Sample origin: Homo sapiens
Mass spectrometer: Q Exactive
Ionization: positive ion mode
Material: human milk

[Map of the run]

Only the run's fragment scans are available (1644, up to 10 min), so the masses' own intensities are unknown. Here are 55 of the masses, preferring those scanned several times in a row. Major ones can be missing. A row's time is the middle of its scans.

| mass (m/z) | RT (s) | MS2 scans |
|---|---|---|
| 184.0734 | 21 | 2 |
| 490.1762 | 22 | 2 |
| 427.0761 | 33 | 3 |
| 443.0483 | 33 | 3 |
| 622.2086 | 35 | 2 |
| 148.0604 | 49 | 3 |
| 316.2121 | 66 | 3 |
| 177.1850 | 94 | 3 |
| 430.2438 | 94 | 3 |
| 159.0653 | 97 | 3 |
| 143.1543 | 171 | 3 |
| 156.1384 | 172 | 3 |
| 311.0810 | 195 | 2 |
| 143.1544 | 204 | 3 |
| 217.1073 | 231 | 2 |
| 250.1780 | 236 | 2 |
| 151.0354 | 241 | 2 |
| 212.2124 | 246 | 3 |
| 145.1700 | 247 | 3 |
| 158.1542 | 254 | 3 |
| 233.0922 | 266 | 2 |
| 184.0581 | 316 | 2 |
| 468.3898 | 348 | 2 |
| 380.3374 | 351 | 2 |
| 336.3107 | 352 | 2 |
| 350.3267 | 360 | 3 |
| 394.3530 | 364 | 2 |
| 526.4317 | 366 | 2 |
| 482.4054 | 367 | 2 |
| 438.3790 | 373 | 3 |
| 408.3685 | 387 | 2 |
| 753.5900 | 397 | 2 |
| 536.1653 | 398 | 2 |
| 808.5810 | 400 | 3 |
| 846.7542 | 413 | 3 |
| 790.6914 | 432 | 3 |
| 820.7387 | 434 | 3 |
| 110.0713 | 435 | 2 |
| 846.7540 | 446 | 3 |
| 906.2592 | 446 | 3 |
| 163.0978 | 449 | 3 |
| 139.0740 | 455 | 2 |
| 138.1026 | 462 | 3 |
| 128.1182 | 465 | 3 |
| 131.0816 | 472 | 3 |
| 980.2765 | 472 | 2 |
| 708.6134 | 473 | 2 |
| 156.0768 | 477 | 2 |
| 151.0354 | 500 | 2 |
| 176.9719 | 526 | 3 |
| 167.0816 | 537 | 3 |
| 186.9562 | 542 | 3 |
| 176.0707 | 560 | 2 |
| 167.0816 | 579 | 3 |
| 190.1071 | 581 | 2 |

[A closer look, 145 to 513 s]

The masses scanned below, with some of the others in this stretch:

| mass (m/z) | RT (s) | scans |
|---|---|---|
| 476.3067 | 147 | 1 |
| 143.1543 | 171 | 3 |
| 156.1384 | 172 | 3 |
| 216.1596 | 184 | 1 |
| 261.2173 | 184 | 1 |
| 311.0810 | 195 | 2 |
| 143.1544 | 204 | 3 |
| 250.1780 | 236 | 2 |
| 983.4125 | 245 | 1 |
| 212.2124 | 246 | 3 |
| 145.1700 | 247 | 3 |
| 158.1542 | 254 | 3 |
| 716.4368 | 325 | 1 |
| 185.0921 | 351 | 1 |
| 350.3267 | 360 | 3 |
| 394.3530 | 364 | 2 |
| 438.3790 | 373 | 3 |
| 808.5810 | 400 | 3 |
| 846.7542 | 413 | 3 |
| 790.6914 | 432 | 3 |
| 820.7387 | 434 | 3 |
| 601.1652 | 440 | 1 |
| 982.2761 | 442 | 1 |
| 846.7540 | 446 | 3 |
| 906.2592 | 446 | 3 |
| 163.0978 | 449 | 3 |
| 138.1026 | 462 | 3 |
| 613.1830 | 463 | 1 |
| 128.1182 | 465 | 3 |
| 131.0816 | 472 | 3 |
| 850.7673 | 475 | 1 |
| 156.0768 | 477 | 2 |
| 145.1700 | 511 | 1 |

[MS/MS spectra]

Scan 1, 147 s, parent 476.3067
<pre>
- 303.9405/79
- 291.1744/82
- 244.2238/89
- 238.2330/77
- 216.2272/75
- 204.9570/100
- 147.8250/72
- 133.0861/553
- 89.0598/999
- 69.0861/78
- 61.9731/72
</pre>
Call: [M+NH4]+ of C20H42O11, probably decaethylene glycol, OCCOCCOCCOCCOCCOCCOCCOCCOCCOCCO. Estimated probability 0.82. Likely class: Organooxygen compounds.
Assigned peaks:
- 133.0861 C6H13O3+
- 89.0598 C4H9O2+
Ranked candidates for C20H42O11 [M+NH4]+:
- 0.82 decaethylene glycol, OCCOCCOCCOCCOCCOCCOCCOCCOCCOCCO
- 0.18 other

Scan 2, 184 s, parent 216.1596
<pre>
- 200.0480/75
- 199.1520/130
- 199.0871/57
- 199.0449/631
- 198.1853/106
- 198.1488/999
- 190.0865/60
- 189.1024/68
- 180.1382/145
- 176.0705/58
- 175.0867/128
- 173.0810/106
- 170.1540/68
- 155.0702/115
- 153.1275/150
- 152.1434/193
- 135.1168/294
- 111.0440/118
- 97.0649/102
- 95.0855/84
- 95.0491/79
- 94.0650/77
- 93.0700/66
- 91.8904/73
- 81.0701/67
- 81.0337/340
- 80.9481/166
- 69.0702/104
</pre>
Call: Ion C11H22NO3+, likely [M+H]+ of C11H21NO3; structure open. Estimated probability 0.93.
Assigned peaks:
- 198.1488 C11H20NO2+ (H2O lost)
- 180.1382 C11H18NO+ (2 H2O lost)
- 170.1540 C10H20NO+ (CH2O2 lost)
- 153.1275 C10H17O+ (CH5NO2 lost)
- 152.1434 C10H18N+ (CH2O2 + H2O lost)
- 135.1168 C10H15+
- 111.0440 C6H7O2+
- 97.0649 C6H9O+
- 95.0855 C7H11+
- 95.0491 C6H7O+
- 94.0650 C6H8N+
- 93.0700 C7H9+
- 81.0701 C6H9+
- 81.0337 C5H5O+
- 69.0702 C5H9+

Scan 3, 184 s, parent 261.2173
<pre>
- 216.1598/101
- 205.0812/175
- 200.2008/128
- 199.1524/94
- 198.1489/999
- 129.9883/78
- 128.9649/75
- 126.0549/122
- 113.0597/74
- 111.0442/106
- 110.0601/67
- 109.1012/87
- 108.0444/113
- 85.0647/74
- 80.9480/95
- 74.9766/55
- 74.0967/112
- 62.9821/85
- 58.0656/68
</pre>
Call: Neutral losses: C2H7N to 216.1598. Candidate ion formulas, none certain: C13H29N2O3+ 0.56. If C13H29N2O3+: assigned ions: 216.1598 C11H22NO3+, 200.2008 C12H26NO+, 198.1489 C11H20NO2+, 126.0549 C6H8NO2+, 113.0597 C6H9O2+, 111.0442 C6H7O2+, 110.0601 C6H8NO+, 109.1012 C8H13+, 108.0444 C6H6NO+, 85.0647 C5H9O+, 74.0967 C4H12N+, 58.0656 C3H8N+.

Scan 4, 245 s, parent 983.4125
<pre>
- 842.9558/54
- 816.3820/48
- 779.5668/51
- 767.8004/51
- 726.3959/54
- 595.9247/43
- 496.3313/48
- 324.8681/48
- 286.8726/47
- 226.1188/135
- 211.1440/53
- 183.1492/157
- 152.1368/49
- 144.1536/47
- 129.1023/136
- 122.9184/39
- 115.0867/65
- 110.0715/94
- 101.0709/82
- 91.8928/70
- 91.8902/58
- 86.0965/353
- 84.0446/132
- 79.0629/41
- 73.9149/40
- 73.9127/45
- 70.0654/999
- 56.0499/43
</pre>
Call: Small ions: 129.1023 C6H13N2O+, 115.0867 C5H11N2O+, 110.0715 C5H8N3+, 101.0709 C4H9N2O+, 86.0965 C5H12N+, 84.0446 C4H6NO+, 70.0654 C4H8N+. Possible markers: 86.0965 (leucine or isoleucine immonium), 70.0654 (proline immonium).

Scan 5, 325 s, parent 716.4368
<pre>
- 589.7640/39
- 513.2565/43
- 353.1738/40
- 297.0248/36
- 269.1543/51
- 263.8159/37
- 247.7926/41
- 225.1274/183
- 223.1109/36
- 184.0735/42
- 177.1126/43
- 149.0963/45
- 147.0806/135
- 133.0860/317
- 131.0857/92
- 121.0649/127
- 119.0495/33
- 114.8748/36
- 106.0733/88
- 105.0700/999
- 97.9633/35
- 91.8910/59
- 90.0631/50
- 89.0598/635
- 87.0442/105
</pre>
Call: Ion formula probably C40H62NO10+. Estimated probability 0.57.
Assigned peaks:
- 269.1543 C18H21O2+
- 225.1274 C16H17O+
- 149.0963 C10H13O+
- 147.0806 C10H11O+
- 131.0857 C10H11+
- 121.0649 C8H9O+
- 105.0700 C8H9+
- 87.0442 C4H7O2+

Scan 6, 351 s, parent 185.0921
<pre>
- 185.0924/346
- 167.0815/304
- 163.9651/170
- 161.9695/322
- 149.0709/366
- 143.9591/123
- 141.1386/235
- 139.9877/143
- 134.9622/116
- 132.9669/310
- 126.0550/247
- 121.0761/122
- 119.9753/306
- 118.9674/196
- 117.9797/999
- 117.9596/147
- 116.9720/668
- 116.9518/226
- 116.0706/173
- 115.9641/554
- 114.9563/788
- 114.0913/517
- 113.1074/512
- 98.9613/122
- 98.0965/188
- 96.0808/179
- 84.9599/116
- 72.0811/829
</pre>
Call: Ion formula probably C8H13N2O3+. Much of the strong signal is not assigned to this ion.

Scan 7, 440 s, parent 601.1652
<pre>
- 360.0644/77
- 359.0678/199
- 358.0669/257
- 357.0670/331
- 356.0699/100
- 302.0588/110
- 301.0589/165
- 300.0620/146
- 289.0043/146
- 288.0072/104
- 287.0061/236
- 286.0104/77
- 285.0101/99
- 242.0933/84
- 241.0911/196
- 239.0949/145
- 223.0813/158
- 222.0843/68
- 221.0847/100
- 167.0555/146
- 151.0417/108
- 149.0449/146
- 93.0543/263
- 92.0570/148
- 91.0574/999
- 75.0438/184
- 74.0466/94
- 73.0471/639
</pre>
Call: Small ions: 149.0449 C5H9O5+, 93.0543 C3H9O3+, 75.0438 C3H7O2+.

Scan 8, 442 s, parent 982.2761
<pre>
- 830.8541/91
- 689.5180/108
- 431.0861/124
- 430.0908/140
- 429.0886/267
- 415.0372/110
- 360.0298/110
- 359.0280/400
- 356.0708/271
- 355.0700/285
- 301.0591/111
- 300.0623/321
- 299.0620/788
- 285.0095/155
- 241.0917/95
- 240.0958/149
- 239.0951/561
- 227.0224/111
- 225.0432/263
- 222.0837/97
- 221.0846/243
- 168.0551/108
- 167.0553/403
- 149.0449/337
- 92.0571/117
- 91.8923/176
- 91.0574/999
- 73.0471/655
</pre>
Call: Likely siloxane background ion. Estimated probability 0.95.

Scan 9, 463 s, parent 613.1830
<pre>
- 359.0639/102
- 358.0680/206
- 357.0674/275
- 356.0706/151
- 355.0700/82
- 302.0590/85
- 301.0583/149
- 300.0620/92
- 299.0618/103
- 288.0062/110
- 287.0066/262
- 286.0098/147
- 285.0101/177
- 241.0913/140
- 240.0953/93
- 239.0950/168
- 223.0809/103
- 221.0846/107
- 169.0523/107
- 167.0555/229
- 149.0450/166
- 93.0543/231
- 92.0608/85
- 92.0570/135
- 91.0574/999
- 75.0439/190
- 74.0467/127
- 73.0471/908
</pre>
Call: Small ions: 149.0450 C5H9O5+, 93.0543 C3H9O3+, 75.0439 C3H7O2+.

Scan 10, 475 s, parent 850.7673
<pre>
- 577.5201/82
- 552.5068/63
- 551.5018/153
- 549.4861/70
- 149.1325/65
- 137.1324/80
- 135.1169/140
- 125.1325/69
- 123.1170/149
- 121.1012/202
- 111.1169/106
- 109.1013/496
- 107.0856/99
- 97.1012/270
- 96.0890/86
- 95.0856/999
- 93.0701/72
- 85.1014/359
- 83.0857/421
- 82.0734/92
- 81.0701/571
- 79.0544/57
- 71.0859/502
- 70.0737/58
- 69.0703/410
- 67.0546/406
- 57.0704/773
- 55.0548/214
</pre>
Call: Small ions: 149.1325 C11H17+, 137.1324 C10H17+, 135.1169 C10H15+, 125.1325 C9H17+, 123.1170 C9H15+, 121.1012 C9H13+, 111.1169 C8H15+, 109.1013 C8H13+, 107.0856 C8H11+, 97.1012 C7H13+, 95.0856 C7H11+, 93.0701 C7H9+, 85.1014 C6H13+, 83.0857 C6H11+, 81.0701 C6H9+, 79.0544 C6H7+, 71.0859 C5H11+, 69.0703 C5H9+, 67.0546 C5H7+.

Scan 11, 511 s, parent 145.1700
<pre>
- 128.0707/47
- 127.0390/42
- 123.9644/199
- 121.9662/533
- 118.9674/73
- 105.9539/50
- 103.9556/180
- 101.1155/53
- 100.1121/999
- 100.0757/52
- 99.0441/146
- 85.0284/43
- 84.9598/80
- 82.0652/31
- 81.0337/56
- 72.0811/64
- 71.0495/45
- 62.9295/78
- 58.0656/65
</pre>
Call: Ion C8H21N2+, likely [M+H]+ of C8H20N2; structure open. Much of the strong signal is not assigned to this ion.

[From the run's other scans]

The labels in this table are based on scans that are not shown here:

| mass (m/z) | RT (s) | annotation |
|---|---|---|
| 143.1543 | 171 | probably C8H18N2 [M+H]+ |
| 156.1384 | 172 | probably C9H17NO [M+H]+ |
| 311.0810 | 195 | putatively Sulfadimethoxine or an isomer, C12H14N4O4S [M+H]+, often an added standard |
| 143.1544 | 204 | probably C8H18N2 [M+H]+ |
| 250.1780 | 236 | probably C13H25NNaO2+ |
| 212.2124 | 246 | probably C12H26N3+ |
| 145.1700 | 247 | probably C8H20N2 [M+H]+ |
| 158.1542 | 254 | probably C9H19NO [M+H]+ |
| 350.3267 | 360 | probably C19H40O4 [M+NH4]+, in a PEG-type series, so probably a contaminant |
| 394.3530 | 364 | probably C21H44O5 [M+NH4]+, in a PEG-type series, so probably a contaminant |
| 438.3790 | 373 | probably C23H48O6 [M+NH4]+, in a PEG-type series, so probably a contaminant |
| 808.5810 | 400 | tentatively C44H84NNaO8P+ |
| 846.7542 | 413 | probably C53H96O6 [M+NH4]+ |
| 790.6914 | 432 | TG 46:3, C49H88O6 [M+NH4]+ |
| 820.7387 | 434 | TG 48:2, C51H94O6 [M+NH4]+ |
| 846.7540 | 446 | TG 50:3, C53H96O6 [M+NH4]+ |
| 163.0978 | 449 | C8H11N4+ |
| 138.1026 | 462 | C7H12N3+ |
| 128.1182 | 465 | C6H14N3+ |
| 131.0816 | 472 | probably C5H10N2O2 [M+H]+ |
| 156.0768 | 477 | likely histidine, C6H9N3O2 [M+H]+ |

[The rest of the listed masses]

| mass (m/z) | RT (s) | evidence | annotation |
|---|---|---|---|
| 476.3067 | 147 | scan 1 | likely decaethylene glycol, C20H42O11 [M+NH4]+, usually a lab contaminant |
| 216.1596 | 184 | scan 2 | probably C11H21NO3 [M+H]+ |
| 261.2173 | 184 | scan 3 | no label |
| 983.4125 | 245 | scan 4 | no label |
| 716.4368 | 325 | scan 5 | tentatively C40H62NO10+ |
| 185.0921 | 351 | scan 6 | tentatively C8H13N2O3+ (the spectrum may be mixed) |
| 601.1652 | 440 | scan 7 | no label |
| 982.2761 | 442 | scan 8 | probably a siloxane background ion |
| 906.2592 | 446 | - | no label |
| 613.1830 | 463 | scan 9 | no label |
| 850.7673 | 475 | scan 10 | no label |
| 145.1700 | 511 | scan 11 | probably C8H20N2 [M+H]+ (the spectrum may be mixed) |